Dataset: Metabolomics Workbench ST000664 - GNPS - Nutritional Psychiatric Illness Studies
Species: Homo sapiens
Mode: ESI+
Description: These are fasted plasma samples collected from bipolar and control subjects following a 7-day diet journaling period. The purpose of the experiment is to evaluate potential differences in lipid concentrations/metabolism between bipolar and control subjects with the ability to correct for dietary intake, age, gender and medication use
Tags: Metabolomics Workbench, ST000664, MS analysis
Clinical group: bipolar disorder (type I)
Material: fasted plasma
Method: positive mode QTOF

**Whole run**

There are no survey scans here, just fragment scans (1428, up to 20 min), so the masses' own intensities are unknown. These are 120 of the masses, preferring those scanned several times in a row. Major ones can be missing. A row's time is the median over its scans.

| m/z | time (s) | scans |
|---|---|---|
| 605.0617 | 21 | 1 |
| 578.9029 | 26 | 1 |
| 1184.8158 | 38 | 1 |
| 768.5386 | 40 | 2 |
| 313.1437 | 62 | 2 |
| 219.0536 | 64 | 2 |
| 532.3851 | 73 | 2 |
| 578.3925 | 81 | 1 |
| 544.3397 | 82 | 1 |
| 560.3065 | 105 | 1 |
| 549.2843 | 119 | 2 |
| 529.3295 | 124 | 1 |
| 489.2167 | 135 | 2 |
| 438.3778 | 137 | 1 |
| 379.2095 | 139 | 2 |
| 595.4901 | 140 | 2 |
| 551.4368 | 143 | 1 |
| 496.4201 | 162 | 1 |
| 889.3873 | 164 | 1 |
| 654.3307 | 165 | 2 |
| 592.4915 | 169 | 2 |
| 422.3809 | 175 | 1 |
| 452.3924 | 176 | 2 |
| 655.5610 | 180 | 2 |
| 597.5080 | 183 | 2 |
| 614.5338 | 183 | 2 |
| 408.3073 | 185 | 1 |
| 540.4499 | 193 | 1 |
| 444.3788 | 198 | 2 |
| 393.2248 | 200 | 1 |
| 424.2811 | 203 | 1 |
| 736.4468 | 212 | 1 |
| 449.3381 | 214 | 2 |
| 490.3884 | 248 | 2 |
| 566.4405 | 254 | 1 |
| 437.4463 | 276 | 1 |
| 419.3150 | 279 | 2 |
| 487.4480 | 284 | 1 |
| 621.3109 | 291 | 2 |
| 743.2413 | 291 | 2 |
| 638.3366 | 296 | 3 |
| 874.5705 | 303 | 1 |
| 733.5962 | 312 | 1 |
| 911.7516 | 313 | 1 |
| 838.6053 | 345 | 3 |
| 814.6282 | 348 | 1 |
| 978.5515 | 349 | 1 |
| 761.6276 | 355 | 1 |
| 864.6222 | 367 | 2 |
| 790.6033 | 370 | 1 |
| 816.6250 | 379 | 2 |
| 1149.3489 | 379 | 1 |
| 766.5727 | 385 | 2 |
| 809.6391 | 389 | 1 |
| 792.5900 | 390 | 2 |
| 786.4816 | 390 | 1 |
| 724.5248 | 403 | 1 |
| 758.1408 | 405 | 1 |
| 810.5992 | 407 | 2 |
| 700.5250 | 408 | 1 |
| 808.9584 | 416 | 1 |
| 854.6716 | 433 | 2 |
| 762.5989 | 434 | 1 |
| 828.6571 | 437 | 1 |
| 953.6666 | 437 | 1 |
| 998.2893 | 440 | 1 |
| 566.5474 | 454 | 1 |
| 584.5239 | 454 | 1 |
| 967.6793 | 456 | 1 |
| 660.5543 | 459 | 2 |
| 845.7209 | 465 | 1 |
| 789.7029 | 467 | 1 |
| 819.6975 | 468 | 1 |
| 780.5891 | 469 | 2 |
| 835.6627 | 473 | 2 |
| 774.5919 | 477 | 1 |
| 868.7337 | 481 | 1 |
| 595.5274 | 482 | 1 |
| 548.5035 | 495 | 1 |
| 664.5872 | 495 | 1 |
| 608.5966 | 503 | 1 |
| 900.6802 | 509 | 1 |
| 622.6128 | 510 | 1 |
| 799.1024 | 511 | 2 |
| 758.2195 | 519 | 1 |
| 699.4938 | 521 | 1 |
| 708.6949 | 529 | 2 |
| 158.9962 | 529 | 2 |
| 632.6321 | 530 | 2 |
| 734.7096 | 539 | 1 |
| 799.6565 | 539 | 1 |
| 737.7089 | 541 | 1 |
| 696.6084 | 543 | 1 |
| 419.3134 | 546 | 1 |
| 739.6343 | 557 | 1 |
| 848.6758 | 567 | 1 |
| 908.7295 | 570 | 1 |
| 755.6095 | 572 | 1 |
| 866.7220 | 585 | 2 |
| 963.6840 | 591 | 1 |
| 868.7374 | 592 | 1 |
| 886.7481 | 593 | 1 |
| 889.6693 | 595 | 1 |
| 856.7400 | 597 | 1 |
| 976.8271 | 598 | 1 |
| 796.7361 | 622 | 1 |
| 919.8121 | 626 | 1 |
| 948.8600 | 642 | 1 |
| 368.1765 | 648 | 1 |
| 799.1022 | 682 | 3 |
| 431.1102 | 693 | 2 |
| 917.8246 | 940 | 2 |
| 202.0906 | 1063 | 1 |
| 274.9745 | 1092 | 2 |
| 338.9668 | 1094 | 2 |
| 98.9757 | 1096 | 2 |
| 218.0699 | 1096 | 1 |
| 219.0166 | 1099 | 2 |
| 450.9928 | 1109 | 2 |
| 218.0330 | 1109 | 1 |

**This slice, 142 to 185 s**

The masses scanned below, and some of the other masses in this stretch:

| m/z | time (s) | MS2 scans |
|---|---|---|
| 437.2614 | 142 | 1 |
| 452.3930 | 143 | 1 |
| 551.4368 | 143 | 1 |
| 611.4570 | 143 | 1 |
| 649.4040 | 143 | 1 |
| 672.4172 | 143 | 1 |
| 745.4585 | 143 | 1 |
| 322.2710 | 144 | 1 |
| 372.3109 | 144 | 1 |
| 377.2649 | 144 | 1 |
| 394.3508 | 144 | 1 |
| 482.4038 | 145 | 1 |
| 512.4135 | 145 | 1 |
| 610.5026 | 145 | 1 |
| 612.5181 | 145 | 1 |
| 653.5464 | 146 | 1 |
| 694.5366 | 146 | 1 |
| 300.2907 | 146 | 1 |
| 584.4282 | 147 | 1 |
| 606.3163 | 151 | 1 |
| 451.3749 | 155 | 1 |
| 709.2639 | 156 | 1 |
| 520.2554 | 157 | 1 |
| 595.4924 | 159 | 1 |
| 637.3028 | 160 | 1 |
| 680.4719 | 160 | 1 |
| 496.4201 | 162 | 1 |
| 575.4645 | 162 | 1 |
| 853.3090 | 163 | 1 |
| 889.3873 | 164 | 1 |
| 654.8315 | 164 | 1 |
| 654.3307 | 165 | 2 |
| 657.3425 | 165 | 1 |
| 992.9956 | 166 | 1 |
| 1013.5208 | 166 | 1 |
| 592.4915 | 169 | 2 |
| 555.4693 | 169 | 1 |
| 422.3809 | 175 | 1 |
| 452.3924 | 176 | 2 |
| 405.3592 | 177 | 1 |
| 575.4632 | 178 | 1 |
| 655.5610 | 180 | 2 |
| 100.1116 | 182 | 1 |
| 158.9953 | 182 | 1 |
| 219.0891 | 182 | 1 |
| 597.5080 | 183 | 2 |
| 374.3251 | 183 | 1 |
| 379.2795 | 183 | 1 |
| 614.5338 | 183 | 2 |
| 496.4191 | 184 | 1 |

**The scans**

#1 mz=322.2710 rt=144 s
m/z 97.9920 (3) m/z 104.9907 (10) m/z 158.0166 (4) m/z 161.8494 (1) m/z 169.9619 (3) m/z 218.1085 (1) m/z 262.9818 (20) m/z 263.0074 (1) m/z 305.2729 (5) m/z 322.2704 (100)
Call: Composition C18H37NNaO2+; not identified further. This ion alone may not settle the call.

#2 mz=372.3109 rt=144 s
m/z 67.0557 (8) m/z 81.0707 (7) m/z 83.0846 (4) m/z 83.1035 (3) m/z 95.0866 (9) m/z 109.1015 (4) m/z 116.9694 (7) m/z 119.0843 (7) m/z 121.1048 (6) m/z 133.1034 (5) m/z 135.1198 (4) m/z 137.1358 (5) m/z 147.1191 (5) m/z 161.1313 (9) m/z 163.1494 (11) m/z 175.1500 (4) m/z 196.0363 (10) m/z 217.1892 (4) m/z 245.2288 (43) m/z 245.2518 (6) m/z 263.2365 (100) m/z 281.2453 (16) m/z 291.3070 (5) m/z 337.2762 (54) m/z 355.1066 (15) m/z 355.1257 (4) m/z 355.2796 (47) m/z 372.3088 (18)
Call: Losses from the precursor: H2O + NH3 to 337.2762. A weak lead: MG 18:2, C21H38O4, [M+NH4]+. A better scan would help confirm this. Estimated probability 0.55.

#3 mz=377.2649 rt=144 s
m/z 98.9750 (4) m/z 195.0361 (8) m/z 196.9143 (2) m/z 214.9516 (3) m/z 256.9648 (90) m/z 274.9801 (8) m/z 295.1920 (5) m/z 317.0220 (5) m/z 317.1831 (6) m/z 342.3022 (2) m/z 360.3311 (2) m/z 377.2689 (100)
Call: Elutes with scan 2, and together they fit one molecule, C21H38O4, as [M+NH4]+ there and [M+Na]+ here. So this ion is probably C21H38NaO4+.

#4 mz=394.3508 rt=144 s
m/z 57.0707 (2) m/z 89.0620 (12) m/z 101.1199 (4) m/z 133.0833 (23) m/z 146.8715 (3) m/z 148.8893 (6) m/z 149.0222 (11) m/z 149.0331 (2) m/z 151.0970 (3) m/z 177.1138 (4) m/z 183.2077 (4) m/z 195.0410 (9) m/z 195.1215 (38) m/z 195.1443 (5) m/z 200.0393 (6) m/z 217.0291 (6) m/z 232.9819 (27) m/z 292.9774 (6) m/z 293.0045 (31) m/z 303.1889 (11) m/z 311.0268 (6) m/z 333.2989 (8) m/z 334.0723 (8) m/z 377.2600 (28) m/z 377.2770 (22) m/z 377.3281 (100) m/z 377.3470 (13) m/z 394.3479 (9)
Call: Assigned ions: 377.3281 C21H45O5+, 195.1215 C8H19O5+. Best ion formula, uncertain: C21H48NO5+.

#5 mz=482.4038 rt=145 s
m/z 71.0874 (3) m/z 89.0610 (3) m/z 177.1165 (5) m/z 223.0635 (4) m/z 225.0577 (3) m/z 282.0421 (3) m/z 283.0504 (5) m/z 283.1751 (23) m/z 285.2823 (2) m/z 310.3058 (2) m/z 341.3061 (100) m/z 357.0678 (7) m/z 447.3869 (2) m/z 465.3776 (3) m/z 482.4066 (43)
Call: Best ion formula, uncertain: C25H56NO7+. A better scan would help confirm this.

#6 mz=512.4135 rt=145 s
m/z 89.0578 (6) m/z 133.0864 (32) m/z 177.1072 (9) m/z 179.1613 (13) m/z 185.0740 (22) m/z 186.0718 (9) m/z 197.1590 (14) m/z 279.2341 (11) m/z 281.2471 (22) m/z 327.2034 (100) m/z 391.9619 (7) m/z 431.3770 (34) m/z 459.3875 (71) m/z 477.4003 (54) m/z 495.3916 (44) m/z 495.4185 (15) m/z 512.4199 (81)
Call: Fragment formulas: 495.3916 C26H55O8+, 327.2034 C14H31O8+, 281.2471 C18H33O2+, 133.0864 C6H13O3+. Best ion formula, uncertain: C26H58NO8+. Estimated probability 0.74.

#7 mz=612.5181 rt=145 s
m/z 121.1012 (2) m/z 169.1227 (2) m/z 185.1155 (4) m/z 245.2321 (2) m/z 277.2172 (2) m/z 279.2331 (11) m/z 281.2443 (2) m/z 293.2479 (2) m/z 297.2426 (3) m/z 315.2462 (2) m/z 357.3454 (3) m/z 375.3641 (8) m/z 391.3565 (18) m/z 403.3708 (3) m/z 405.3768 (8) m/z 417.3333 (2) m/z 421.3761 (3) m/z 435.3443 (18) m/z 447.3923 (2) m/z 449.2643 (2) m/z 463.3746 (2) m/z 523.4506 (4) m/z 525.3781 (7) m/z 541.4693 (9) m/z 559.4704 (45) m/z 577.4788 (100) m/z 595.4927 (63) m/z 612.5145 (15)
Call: Losses from the precursor: NH3 to 595.4927. Peaks explained: 595.4927 C36H67O6+, 559.4704 C36H63O4+, 391.3565 C26H47O2+, 375.3641 C26H47O+, 279.2331 C18H31O2+. C36H70NO6+; most likely C36H66O6 as [M+NH4]+. No structure assigned. Estimated probability 0.86.

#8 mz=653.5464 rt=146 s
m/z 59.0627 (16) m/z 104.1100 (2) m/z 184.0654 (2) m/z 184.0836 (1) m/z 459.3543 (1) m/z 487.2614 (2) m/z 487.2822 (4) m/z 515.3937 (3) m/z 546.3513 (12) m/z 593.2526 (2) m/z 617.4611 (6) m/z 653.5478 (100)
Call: Composition C38H73N2O6+; not identified further. This ion alone may not settle the call.

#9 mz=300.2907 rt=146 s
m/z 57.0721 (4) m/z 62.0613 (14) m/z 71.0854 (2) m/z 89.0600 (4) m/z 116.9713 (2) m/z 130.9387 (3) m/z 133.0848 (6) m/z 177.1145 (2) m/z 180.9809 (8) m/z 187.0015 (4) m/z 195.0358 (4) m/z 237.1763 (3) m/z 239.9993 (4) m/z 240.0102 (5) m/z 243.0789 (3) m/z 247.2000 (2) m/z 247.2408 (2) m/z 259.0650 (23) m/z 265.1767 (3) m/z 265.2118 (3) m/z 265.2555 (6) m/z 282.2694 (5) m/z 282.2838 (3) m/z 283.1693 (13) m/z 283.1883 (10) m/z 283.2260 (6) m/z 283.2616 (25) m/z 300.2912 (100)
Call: Fragments: 283.2616 C18H35O2+, 247.2408 C18H31+, 71.0854 C5H11+. N-acylethanolamine; NAE 16:0; C18H37NO2; [M+H]+.

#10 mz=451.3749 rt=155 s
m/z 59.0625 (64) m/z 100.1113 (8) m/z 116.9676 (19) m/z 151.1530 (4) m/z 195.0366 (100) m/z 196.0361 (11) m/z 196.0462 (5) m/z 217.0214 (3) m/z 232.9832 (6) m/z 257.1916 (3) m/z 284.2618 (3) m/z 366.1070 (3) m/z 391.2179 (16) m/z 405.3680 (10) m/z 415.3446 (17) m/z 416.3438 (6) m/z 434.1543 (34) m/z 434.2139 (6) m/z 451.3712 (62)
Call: Best ion formula, uncertain: C28H51O4+. A better scan would help confirm this. Some main peaks are unassigned, so the spectrum may be mixed.

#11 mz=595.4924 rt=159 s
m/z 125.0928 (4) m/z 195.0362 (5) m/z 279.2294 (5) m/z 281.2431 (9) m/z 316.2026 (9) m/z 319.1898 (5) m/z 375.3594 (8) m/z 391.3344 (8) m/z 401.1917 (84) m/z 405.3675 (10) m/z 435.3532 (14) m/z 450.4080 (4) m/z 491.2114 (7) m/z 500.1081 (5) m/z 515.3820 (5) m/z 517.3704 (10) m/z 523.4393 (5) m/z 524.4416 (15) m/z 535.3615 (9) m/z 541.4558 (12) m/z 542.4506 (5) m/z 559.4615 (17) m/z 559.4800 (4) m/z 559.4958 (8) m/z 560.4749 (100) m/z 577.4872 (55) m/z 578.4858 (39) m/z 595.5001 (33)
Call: Best ion formula, uncertain: C36H67O6+. A better scan would help confirm this.

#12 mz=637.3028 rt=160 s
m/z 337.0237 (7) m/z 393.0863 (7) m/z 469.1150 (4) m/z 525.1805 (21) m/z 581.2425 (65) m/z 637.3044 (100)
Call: Losses from the precursor: C4H8 to 581.2425. Best ion formula, uncertain: C33H51O8P2+. This ion alone may not settle the call. Estimated probability 0.76.

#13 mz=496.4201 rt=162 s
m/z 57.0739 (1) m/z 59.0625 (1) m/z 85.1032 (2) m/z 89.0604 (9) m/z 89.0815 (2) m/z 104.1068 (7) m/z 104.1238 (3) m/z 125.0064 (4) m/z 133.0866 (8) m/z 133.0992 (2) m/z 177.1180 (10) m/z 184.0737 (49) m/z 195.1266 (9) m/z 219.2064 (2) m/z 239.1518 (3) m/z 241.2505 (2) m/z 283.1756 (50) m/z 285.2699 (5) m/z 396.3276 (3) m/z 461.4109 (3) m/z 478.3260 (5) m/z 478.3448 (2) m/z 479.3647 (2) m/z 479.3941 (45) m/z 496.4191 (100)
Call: Losses from the precursor: NH3 to 479.3941. Fragments with one fitting formula: 133.0866 C6H13O3+, 104.1068 C5H14NO+, 89.0604 C4H9O2+. Formula: undetermined. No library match.

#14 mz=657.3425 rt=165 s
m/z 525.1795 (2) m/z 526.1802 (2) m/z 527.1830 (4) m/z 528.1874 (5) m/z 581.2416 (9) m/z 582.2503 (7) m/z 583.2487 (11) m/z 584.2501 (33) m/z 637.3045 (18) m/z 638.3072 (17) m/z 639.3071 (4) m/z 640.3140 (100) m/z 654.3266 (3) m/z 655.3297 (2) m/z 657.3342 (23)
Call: Formula candidates: C39H44F3N4O2+ 0.11. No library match.

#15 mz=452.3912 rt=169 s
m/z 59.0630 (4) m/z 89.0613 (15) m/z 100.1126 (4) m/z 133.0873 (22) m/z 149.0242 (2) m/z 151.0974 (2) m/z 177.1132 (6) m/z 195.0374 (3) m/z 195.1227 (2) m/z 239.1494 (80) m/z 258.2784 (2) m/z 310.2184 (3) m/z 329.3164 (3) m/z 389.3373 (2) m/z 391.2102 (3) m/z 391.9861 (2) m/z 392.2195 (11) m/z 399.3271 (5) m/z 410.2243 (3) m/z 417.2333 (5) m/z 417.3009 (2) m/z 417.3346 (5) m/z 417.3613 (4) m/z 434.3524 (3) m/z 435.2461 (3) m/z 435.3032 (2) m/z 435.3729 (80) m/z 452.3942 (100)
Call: Best ion formula, uncertain: C24H54NO6+. A better scan would help confirm this.

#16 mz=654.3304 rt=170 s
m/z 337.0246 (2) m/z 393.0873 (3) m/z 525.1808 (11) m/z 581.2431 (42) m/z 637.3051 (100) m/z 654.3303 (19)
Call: Losses from the precursor: NH3 to 637.3051. Peaks explained: 637.3051 C33H51O8P2+, 581.2431 C29H43O8P2+, 525.1808 C25H35O8P2+. [M+NH4]+ of C33H50O8P2; best candidate, uncertain: CC(C)(C)c1ccc(OP2(=O)OCC3(CO2)COP(=O)(Oc2ccc(C(C)(C)C)cc2C(C)(C)C)OC3)c(C(C)(C)C)c1. Estimated probability 0.63.
Ranked candidates for C33H50O8P2 [M+NH4]+: CC(C)(C)c1ccc(OP2(=O)OCC3(CO2)COP(=O)(Oc2ccc(C(C)(C)C)cc2C(C)(C)C)OC3)c(C(C)(C)C)c1 (0.63); not listed (0.37)

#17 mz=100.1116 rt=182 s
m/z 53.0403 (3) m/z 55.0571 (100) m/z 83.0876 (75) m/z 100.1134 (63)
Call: Composition C6H14N+; not identified further. A better scan would help confirm this.

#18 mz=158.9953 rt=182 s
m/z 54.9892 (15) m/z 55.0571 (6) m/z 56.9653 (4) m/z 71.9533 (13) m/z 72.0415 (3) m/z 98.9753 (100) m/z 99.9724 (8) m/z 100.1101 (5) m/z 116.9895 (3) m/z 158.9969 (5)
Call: Likely inorganic or metal-containing ion. Estimated probability 0.80.

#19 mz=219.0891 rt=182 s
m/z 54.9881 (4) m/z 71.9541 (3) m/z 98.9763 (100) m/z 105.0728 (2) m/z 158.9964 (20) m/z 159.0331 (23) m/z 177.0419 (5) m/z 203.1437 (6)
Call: Likely metal adduct ion. Estimated probability 0.71.

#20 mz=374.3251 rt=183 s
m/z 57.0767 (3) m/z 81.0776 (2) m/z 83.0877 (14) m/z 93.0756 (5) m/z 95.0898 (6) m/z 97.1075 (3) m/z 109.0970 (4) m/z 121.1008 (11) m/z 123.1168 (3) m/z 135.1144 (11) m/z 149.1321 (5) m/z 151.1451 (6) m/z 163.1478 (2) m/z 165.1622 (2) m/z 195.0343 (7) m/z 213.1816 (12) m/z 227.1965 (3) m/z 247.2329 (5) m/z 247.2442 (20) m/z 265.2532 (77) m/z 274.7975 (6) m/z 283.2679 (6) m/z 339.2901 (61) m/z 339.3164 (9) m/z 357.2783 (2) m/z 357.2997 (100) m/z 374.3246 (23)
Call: Losses from the precursor: NH3 to 357.2997, H2O + NH3 to 339.2901. A weak lead: MG 18:1, C21H40O4, [M+NH4]+. This ion alone may not settle the call. Estimated probability 0.53.

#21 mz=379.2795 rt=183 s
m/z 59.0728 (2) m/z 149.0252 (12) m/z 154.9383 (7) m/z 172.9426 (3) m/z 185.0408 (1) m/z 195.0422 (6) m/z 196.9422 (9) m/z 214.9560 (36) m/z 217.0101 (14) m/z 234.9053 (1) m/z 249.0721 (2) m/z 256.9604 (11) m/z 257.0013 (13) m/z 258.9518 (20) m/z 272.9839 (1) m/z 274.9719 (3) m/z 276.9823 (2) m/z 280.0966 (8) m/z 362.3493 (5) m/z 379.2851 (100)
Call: Appears at about the same time as scan 20, and together they fit one molecule, C21H40O4, as [M+NH4]+ there and [M+Na]+ here. That would make the ion C21H40NaO4+.

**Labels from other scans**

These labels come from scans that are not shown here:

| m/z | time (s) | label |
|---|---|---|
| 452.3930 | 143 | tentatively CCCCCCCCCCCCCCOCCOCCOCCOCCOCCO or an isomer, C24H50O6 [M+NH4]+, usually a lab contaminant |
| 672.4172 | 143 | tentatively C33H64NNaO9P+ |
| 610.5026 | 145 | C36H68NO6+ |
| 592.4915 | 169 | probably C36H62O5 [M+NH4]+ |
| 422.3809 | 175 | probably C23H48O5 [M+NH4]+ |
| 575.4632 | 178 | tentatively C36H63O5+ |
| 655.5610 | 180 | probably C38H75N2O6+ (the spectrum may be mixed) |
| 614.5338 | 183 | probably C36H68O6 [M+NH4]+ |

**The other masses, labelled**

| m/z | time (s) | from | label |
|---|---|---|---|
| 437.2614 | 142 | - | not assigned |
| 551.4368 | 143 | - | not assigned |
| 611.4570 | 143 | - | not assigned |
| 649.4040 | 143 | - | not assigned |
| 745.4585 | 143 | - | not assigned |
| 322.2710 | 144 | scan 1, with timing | probably [M+Na]+ of the molecule that gives 300.2907 (NAE 16:0) |
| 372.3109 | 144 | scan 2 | tentatively MG 18:2, C21H38O4 [M+NH4]+ |
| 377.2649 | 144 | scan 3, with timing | probably [M+Na]+ of the molecule that gives 372.3109 (tentatively MG 18:2) |
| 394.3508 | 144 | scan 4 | tentatively C21H48NO5+ |
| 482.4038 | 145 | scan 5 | tentatively C25H56NO7+ |
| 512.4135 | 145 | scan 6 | tentatively C26H58NO8+ |
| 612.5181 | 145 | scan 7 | probably C36H66O6 [M+NH4]+ |
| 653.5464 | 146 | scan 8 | probably C38H73N2O6+ |
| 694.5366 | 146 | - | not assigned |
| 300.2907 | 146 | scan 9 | NAE 16:0, C18H37NO2 [M+H]+ |
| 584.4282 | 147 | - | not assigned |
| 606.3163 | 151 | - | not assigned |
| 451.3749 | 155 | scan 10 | tentatively C28H51O4+ (the spectrum may be mixed) |
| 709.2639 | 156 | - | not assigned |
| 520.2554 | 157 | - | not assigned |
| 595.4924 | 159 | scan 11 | tentatively C36H67O6+ |
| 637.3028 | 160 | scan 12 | tentatively C33H51O8P2+ |
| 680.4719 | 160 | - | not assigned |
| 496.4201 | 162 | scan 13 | not assigned |
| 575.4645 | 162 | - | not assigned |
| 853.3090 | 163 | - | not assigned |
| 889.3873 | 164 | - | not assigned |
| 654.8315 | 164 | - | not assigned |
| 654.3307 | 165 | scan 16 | tentatively CC(C)(C)c1ccc(OP2(=O)OCC3(CO2)COP(=O)(Oc2ccc(C(C)(C)C)cc2C(C)(C)C)OC3)c(C(C)(C)C)c1, C33H50O8P2 [M+NH4]+, usually a lab contaminant |
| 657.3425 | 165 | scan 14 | not assigned |
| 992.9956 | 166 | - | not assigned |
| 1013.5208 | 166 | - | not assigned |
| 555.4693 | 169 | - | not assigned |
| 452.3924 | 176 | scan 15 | tentatively C24H54NO6+ |
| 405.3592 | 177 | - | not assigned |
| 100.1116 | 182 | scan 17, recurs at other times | probably C6H14N+ (perhaps background, or a peak's tail) |
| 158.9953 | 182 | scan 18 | probably an inorganic or metal-containing ion |
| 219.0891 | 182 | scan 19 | probably a metal adduct ion |
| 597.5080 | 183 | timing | probably [M+H]+ of the molecule that gives 614.5338 (C36H68O6) |
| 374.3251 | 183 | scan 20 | tentatively MG 18:1, C21H40O4 [M+NH4]+ |
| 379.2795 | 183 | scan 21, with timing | probably [M+Na]+ of the molecule that gives 374.3251 (tentatively MG 18:1) |
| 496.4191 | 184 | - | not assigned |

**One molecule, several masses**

- At 144 s, 2 masses probably come from one molecule, tentatively MG 18:2 (C21H38O4): 372.3109 [M+NH4]+ and 377.2649 [M+Na]+.
- At 146 s, 2 masses probably come from one molecule, NAE 16:0 (C18H37NO2): 300.2907 [M+H]+ and 322.2710 [M+Na]+.
- At 183 s, 2 masses probably come from one molecule, tentatively MG 18:1 (C21H40O4): 374.3251 [M+NH4]+ and 379.2795 [M+Na]+.
- At 183 s, 2 masses probably come from one molecule, C36H68O6: 614.5338 [M+NH4]+ and 597.5080 [M+H]+.